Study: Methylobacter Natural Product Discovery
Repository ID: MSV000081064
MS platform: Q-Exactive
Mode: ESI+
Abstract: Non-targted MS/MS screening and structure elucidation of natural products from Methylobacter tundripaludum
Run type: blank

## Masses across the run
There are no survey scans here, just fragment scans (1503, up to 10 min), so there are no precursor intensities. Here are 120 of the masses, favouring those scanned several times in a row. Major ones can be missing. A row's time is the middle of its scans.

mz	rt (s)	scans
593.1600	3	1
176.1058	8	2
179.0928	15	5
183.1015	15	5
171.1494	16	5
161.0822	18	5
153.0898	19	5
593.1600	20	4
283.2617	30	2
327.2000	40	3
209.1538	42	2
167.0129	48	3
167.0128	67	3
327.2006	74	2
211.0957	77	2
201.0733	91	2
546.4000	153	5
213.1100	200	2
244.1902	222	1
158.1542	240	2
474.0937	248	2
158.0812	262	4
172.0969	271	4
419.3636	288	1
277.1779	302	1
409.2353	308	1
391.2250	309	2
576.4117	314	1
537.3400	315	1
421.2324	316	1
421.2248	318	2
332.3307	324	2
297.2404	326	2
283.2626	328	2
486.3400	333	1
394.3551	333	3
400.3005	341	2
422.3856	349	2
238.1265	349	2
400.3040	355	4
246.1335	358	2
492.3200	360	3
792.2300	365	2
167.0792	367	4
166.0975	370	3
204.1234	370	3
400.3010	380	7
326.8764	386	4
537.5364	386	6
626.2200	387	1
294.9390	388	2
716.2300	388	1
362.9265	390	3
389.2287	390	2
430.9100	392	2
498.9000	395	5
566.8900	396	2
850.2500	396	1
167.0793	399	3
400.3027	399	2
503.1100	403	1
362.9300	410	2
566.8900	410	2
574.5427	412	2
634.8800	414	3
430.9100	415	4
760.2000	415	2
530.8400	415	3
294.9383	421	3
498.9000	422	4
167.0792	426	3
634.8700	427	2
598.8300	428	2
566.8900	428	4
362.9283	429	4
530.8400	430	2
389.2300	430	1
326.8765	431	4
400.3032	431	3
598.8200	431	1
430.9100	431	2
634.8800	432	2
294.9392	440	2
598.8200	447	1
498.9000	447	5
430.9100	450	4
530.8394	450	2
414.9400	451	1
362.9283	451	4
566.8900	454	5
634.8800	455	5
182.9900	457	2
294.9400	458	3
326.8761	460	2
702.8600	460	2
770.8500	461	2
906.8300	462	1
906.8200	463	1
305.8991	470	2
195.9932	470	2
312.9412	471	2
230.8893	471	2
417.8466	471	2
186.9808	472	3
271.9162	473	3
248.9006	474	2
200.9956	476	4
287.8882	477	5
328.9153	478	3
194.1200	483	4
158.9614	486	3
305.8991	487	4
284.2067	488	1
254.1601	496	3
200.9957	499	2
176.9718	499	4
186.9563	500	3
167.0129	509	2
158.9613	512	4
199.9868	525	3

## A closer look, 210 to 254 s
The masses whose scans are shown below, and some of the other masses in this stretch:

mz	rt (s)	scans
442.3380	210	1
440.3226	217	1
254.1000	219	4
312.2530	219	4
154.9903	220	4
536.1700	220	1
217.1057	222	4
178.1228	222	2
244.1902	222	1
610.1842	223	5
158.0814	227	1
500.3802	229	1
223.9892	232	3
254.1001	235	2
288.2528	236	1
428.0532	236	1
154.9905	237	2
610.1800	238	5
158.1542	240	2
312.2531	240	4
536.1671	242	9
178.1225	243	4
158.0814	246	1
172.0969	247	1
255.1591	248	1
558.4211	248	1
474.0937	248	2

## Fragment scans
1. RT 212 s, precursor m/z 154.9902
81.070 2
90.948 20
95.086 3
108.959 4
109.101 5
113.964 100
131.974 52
Reads as inorganic or metal-containing ion. (p = 0.80)

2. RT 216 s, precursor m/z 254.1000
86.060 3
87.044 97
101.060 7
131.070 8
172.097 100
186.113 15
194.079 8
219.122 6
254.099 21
[M+Na]+ of C10H17NO5; best candidate, uncertain: 2-[acetyl(2-acetyloxyethyl)amino]ethyl acetate, CC(=O)OCCN(CCOC(C)=O)C(C)=O. (p = 0.65). Likely class: Carboxylic acids and derivatives.
Assigned peaks:
m/z 87.044 C4H7O2+ (loss of C6H10NNaO3)
m/z 101.060 C5H9O2+ (loss of C5H8NNaO3)
m/z 131.070 C6H11O3+ (loss of C4H6NNaO2)
m/z 172.097 C8H14NO3+ (loss of C2H3NaO2)
m/z 186.113 C9H16NO3+ (loss of CHNaO2)
m/z 194.079 C8H13NNaO3+ (loss of C2H4O2)
m/z 254.099 C10H17NNaO5+ precursor
Possible structures for C10H17NO5 [M+Na]+ (probability):
0.65 2-[acetyl(2-acetyloxyethyl)amino]ethyl acetate, CC(=O)OCCN(CCOC(C)=O)C(C)=O
0.35 not listed

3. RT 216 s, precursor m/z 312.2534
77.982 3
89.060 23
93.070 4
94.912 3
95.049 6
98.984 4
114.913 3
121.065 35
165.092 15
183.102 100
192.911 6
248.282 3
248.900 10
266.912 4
[M+NH4]+ of C18H30O3; best candidate, uncertain: NP-40, CC(C)(C)CC(C)(C)c1ccc(OCCOCCO)cc1. (p = 0.60).
Assigned peaks:
m/z 93.070 C7H9+
m/z 95.049 C6H7O+
m/z 121.065 C8H9O+
m/z 165.092 C10H13O2+
m/z 183.102 C10H15O3+ (loss of C8H19N)
Possible structures for C18H30O3 [M+NH4]+ (probability):
0.60 NP-40, CC(C)(C)CC(C)(C)c1ccc(OCCOCCO)cc1
0.40 not listed

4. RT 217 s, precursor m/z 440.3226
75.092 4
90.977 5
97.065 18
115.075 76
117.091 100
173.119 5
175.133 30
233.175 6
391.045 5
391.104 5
Likely formula C21H42O8 ([M+NH4]+, ion C21H46NO8+). (p = 0.96). Likely class: Organooxygen compounds.
Assigned peaks:
m/z 97.065 C6H9O+
m/z 115.075 C6H11O2+
m/z 117.091 C6H13O2+
m/z 173.119 C9H17O3+
m/z 175.133 C9H19O3+
m/z 233.175 C12H25O4+
Possible structures for C21H42O8 [M+NH4]+ (probability):
0.13 CC(O)COC(C)COC(C)COC(C)COC(C)COC(C)COCC1CO1 (in silico)
0.87 not listed

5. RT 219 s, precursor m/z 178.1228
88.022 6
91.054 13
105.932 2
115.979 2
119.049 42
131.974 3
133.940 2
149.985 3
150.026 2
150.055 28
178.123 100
Ion formula C11H16NO+; adduct and structure open. (p = 1.00).
Assigned peaks:
m/z 91.054 C7H7+ (loss of C4H9NO)
m/z 119.049 C8H7O+ (loss of C3H9N)
m/z 178.123 C11H16NO+ precursor
Possible structures for C11H16NO [M]+ (probability):
0.12 [(E)-2-(4-hydroxyphenyl)ethenyl]-trimethylazanium, C[N+](C)(C)C=Cc1ccc(O)cc1
0.10 trimethyl(phenacyl)azanium, C[N+](C)(C)CC(=O)c1ccccc1
0.06 trimethyl-(4-methylbenzoyl)azanium, Cc1ccc(C(=O)[N+](C)(C)C)cc1
0.05 (2-formylphenyl)methyl-trimethylazanium, C[N+](C)(C)Cc1ccccc1C=O
0.67 not listed

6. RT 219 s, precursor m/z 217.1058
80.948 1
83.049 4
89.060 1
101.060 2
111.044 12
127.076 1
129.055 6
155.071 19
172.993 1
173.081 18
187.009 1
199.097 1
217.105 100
[M+H]+ of C10H16O5; a weak lead is Lactone G (AA-DEG), O=C1CCCCC(=O)OCCOCCO1 or something close to it. (p = 0.62).
Assigned peaks:
m/z 83.049 C5H7O+ (loss of C5H10O4)
m/z 89.060 C4H9O2+ (loss of C6H8O3)
m/z 101.060 C5H9O2+ (loss of C5H8O3)
m/z 111.044 C6H7O2+ (loss of C4H10O3)
m/z 129.055 C6H9O3+ (loss of C4H8O2)
m/z 155.071 C8H11O3+ (loss of C2H6O2)
m/z 173.081 C8H13O4+ (loss of C2H4O)
m/z 199.097 C10H15O4+ (loss of H2O)
m/z 217.105 C10H17O5+ precursor
Possible structures for C10H16O5 [M+H]+ (probability):
0.48 Lactone G (AA-DEG), O=C1CCCCC(=O)OCCOCCO1
0.52 not listed

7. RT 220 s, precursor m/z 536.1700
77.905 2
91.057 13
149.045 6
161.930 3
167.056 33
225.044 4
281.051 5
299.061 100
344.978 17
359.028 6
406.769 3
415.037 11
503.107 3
Reads as siloxane background ion. (p = 0.95)

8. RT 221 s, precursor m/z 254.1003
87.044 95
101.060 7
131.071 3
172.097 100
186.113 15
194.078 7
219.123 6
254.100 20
[M+Na]+ of C10H17NO5; best candidate, uncertain: 2-[acetyl(2-acetyloxyethyl)amino]ethyl acetate, CC(=O)OCCN(CCOC(C)=O)C(C)=O. (p = 0.65). Likely class: Carboxylic acids and derivatives.
Assigned peaks:
m/z 87.044 C4H7O2+ (loss of C6H10NNaO3)
m/z 101.060 C5H9O2+ (loss of C5H8NNaO3)
m/z 172.097 C8H14NO3+ (loss of C2H3NaO2)
m/z 186.113 C9H16NO3+ (loss of CHNaO2)
m/z 194.078 C8H13NNaO3+ (loss of C2H4O2)
m/z 254.100 C10H17NNaO5+ precursor
Possible structures for C10H17NO5 [M+Na]+ (probability):
0.65 2-[acetyl(2-acetyloxyethyl)amino]ethyl acetate, CC(=O)OCCN(CCOC(C)=O)C(C)=O
0.35 not listed

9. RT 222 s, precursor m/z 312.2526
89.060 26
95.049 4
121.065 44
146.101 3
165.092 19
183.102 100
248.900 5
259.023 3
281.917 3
[M+NH4]+ of C18H30O3; best candidate, uncertain: NP-40, CC(C)(C)CC(C)(C)c1ccc(OCCOCCO)cc1. (p = 0.61).
Assigned peaks:
m/z 95.049 C6H7O+
m/z 121.065 C8H9O+
m/z 165.092 C10H13O2+
m/z 183.102 C10H15O3+ (loss of C8H19N)
Possible structures for C18H30O3 [M+NH4]+ (probability):
0.61 NP-40, CC(C)(C)CC(C)(C)c1ccc(OCCOCCO)cc1
0.39 not listed

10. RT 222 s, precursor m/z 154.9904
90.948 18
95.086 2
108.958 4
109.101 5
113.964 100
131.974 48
Probably not a sample metabolite as such: iron adduct ion, FeC4H7N2O+. (p = 0.92)

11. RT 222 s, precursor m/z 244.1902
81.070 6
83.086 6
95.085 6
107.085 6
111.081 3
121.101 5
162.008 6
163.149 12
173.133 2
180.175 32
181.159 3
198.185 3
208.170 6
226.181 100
Likely formula C13H25NO3 ([M+H]+, ion C13H26NO3+). (p = 0.97).
Assigned peaks:
m/z 81.070 C6H9+ (loss of C7H17NO3)
m/z 83.086 C6H11+ (loss of C7H15NO3)
m/z 95.085 C7H11+ (loss of C6H15NO3)
m/z 107.085 C8H11+
m/z 121.101 C9H13+
m/z 163.149 C12H19+
m/z 180.175 C12H22N+ (loss of CH2O2 + H2O)
m/z 208.170 C13H22NO+ (loss of 2 H2O)
m/z 226.181 C13H24NO2+ (loss of H2O)
Possible structures for C13H25NO3 [M+H]+ (probability):
0.21 13-amino-13-oxotridecanoic acid, NC(=O)CCCCCCCCCCCC(=O)O (in silico)
0.79 not listed

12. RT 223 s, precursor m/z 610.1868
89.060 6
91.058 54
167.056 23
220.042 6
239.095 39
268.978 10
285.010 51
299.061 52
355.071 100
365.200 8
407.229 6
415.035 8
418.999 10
Reads as siloxane background ion. (p = 0.95)

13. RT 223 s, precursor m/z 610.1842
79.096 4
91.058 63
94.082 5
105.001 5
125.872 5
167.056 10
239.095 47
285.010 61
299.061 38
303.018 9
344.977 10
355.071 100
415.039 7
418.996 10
Reads as siloxane background ion. (p = 0.95)

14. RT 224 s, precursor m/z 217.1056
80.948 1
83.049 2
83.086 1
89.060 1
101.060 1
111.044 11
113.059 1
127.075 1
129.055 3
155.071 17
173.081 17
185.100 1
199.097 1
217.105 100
[M+H]+ of C10H16O5; a weak lead is Lactone G (AA-DEG), O=C1CCCCC(=O)OCCOCCO1 or something close to it. (p = 0.62).
Assigned peaks:
m/z 83.049 C5H7O+ (loss of C5H10O4)
m/z 89.060 C4H9O2+ (loss of C6H8O3)
m/z 101.060 C5H9O2+ (loss of C5H8O3)
m/z 111.044 C6H7O2+ (loss of C4H10O3)
m/z 113.059 C6H9O2+ (loss of C4H8O3)
m/z 129.055 C6H9O3+ (loss of C4H8O2)
m/z 155.071 C8H11O3+ (loss of C2H6O2)
m/z 173.081 C8H13O4+ (loss of C2H4O)
m/z 199.097 C10H15O4+ (loss of H2O)
m/z 217.105 C10H17O5+ precursor
Possible structures for C10H16O5 [M+H]+ (probability):
0.48 Lactone G (AA-DEG), O=C1CCCCC(=O)OCCOCCO1
0.52 not listed

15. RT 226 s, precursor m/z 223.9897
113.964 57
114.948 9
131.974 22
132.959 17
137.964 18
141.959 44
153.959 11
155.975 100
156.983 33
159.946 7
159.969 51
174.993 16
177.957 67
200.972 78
Reads as inorganic or metal-containing ion. (p = 0.80)

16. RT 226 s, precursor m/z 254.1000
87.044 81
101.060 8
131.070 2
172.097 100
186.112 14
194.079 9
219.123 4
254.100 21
[M+Na]+ of C10H17NO5; best candidate, uncertain: 2-[acetyl(2-acetyloxyethyl)amino]ethyl acetate, CC(=O)OCCN(CCOC(C)=O)C(C)=O. (p = 0.65). Likely class: Carboxylic acids and derivatives.
Assigned peaks:
m/z 87.044 C4H7O2+ (loss of C6H10NNaO3)
m/z 101.060 C5H9O2+ (loss of C5H8NNaO3)
m/z 172.097 C8H14NO3+ (loss of C2H3NaO2)
m/z 186.112 C9H16NO3+ (loss of CHNaO2)
m/z 194.079 C8H13NNaO3+ (loss of C2H4O2)
m/z 254.100 C10H17NNaO5+ precursor
Possible structures for C10H17NO5 [M+Na]+ (probability):
0.65 2-[acetyl(2-acetyloxyethyl)amino]ethyl acetate, CC(=O)OCCN(CCOC(C)=O)C(C)=O
0.35 not listed

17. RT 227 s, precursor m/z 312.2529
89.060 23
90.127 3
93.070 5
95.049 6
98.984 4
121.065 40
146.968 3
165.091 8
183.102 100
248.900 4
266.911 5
[M+NH4]+ of C18H30O3; best candidate, uncertain: NP-40, CC(C)(C)CC(C)(C)c1ccc(OCCOCCO)cc1. (p = 0.60).
Assigned peaks:
m/z 93.070 C7H9+
m/z 95.049 C6H7O+
m/z 121.065 C8H9O+
m/z 165.091 C10H13O2+
m/z 183.102 C10H15O3+ (loss of C8H19N)
Possible structures for C18H30O3 [M+NH4]+ (probability):
0.60 NP-40, CC(C)(C)CC(C)(C)c1ccc(OCCOCCO)cc1
0.40 not listed

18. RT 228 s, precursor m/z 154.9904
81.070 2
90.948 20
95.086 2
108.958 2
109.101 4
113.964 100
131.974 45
Probably not a sample metabolite as such: iron adduct ion, FeC4H7N2O+. (p = 0.92)

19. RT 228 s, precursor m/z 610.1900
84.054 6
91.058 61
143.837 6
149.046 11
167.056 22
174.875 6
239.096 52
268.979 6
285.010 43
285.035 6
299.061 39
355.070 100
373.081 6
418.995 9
Reads as siloxane background ion. (p = 0.95)

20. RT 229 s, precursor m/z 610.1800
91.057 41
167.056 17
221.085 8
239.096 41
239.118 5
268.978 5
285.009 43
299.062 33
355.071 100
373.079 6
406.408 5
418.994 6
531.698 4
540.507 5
Reads as siloxane background ion. (p = 0.95)

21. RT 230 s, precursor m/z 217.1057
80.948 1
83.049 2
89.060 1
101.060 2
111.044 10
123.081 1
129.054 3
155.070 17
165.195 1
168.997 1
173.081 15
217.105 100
[M+H]+ of C10H16O5; a weak lead is Lactone G (AA-DEG), O=C1CCCCC(=O)OCCOCCO1 or something close to it. (p = 0.61).
Assigned peaks:
m/z 83.049 C5H7O+ (loss of C5H10O4)
m/z 89.060 C4H9O2+ (loss of C6H8O3)
m/z 101.060 C5H9O2+ (loss of C5H8O3)
m/z 111.044 C6H7O2+ (loss of C4H10O3)
m/z 129.054 C6H9O3+ (loss of C4H8O2)
m/z 155.070 C8H11O3+ (loss of C2H6O2)
m/z 173.081 C8H13O4+ (loss of C2H4O)
m/z 217.105 C10H17O5+ precursor
Possible structures for C10H16O5 [M+H]+ (probability):
0.48 Lactone G (AA-DEG), O=C1CCCCC(=O)OCCOCCO1
0.52 not listed

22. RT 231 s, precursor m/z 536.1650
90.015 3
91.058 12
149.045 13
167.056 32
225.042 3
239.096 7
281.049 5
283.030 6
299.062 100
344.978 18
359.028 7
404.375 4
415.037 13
Reads as siloxane background ion. (p = 0.95)

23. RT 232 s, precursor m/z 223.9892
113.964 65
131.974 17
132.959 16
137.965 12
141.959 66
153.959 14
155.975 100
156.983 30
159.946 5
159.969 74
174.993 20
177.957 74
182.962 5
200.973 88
Reads as inorganic or metal-containing ion. (p = 0.80)

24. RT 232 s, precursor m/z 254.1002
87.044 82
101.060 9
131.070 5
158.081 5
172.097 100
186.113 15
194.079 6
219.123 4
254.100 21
[M+Na]+ of C10H17NO5; best candidate, uncertain: 2-[acetyl(2-acetyloxyethyl)amino]ethyl acetate, CC(=O)OCCN(CCOC(C)=O)C(C)=O. (p = 0.65). Likely class: Carboxylic acids and derivatives.
Assigned peaks:
m/z 87.044 C4H7O2+ (loss of C6H10NNaO3)
m/z 101.060 C5H9O2+ (loss of C5H8NNaO3)
m/z 131.070 C6H11O3+ (loss of C4H6NNaO2)
m/z 158.081 C7H12NO3+ (loss of C3H5NaO2)
m/z 172.097 C8H14NO3+ (loss of C2H3NaO2)
m/z 186.113 C9H16NO3+ (loss of CHNaO2)
m/z 194.079 C8H13NNaO3+ (loss of C2H4O2)
m/z 254.100 C10H17NNaO5+ precursor
Possible structures for C10H17NO5 [M+Na]+ (probability):
0.65 2-[acetyl(2-acetyloxyethyl)amino]ethyl acetate, CC(=O)OCCN(CCOC(C)=O)C(C)=O
0.35 not listed

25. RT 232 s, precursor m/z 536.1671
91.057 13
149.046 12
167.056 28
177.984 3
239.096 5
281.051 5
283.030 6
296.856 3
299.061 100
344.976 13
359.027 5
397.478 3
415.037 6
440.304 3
Reads as siloxane background ion. (p = 0.95)

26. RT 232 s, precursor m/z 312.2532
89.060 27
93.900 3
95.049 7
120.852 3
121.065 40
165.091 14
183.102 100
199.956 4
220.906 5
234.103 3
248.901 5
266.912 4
[M+NH4]+ of C18H30O3; best candidate, uncertain: NP-40, CC(C)(C)CC(C)(C)c1ccc(OCCOCCO)cc1. (p = 0.60).
Assigned peaks:
m/z 95.049 C6H7O+
m/z 121.065 C8H9O+
m/z 165.091 C10H13O2+
m/z 183.102 C10H15O3+ (loss of C8H19N)
Possible structures for C18H30O3 [M+NH4]+ (probability):
0.60 NP-40, CC(C)(C)CC(C)(C)c1ccc(OCCOCCO)cc1
0.40 not listed

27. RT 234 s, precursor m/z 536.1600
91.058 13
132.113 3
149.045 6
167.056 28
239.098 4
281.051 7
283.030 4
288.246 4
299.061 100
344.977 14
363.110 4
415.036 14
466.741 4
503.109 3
Reads as siloxane background ion. (p = 0.95)

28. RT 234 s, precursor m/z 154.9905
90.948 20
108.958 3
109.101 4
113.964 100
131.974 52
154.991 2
Reads as inorganic or metal-containing ion. (p = 0.80)

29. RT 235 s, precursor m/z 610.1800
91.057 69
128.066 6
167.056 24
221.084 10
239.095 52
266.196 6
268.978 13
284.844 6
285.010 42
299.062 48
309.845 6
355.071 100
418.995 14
Reads as siloxane background ion. (p = 0.95)

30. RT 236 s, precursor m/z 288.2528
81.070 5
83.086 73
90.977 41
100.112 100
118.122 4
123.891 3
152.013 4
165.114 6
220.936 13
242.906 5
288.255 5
Likely formula C16H33NO3 ([M+H]+, ion C16H34NO3+). (p = 0.93). Likely class: Fatty Acyls.
Assigned peaks:
m/z 81.070 C6H9+
m/z 83.086 C6H11+
m/z 100.112 C6H14N+ (loss of C10H20O3)
m/z 288.255 C16H34NO3+ precursor
Possible structures for C16H33NO3 [M+H]+ (probability):
0.08 NCCCCCCOC(=O)CCCCCCCCCO (in silico)
0.03 O=C(CCCCCCCCCO)NCCCCCCO (in silico)
0.89 not listed

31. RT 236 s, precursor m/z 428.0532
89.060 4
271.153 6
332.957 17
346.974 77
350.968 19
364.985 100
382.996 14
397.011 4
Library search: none. Formula candidates: C21H15ClNO7+, score 0.13. Losses from the precursor: C2H7N to 382.996.

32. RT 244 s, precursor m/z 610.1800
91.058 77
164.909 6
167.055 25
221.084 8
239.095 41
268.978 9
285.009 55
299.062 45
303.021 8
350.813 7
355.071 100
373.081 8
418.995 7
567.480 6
Reads as siloxane background ion. (p = 0.95)

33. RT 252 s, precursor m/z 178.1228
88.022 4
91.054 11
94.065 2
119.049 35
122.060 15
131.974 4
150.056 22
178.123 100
Ion formula C11H16NO+; adduct and structure open. (p = 1.00).
Assigned peaks:
m/z 91.054 C7H7+ (loss of C4H9NO)
m/z 94.065 C6H8N+ (loss of C5H8O)
m/z 119.049 C8H7O+ (loss of C3H9N)
m/z 122.060 C7H8NO+ (loss of C4H8)
m/z 178.123 C11H16NO+ precursor
Possible structures for C11H16NO [M]+ (probability):
0.12 [(E)-2-(4-hydroxyphenyl)ethenyl]-trimethylazanium, C[N+](C)(C)C=Cc1ccc(O)cc1
0.10 trimethyl(phenacyl)azanium, C[N+](C)(C)CC(=O)c1ccccc1
0.06 trimethyl-(4-methylbenzoyl)azanium, Cc1ccc(C(=O)[N+](C)(C)C)cc1
0.05 (2-formylphenyl)methyl-trimethylazanium, C[N+](C)(C)Cc1ccccc1C=O
0.67 not listed

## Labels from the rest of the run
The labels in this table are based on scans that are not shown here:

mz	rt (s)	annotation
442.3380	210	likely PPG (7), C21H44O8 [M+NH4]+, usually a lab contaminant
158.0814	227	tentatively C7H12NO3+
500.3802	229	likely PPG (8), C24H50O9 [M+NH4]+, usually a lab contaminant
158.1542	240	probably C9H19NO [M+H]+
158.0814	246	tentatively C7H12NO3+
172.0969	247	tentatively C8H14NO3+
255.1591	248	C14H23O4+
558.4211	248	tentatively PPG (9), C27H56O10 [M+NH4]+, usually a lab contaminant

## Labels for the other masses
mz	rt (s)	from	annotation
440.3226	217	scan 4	probably C21H42O8 [M+NH4]+
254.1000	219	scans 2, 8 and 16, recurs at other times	tentatively 2-[acetyl(2-acetyloxyethyl)amino]ethyl acetate, C10H17NO5 [M+Na]+, usually a lab contaminant (perhaps background, or a peak's tail)
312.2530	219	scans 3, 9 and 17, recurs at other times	tentatively NP-40, C18H30O3 [M+NH4]+, usually a lab contaminant (perhaps background, or a peak's tail)
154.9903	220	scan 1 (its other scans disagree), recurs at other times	probably an inorganic or metal-containing ion (perhaps background, or a peak's tail)
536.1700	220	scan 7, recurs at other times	probably a siloxane background ion (perhaps background, or a peak's tail)
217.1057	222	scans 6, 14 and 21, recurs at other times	tentatively Lactone G (AA-DEG) or an isomer, C10H16O5 [M+H]+, usually a lab contaminant (perhaps background, or a peak's tail)
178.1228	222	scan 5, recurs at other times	C11H16NO+ (perhaps background, or a peak's tail)
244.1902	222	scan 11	probably C13H25NO3 [M+H]+
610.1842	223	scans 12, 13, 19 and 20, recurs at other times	probably a siloxane background ion (perhaps background, or a peak's tail)
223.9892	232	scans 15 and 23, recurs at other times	probably an inorganic or metal-containing ion (perhaps background, or a peak's tail)
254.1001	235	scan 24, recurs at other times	tentatively 2-[acetyl(2-acetyloxyethyl)amino]ethyl acetate, C10H17NO5 [M+Na]+, usually a lab contaminant (perhaps background, or a peak's tail)
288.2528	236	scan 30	probably C16H33NO3 [M+H]+
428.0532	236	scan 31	unknown
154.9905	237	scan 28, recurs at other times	probably an inorganic or metal-containing ion (perhaps background, or a peak's tail)
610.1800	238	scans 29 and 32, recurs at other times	probably a siloxane background ion (perhaps background, or a peak's tail)
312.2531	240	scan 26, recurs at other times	tentatively NP-40, C18H30O3 [M+NH4]+, usually a lab contaminant (perhaps background, or a peak's tail)
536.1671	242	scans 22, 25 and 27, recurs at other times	probably a siloxane background ion (perhaps background, or a peak's tail)
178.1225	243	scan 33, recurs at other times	C11H16NO+ (perhaps background, or a peak's tail)
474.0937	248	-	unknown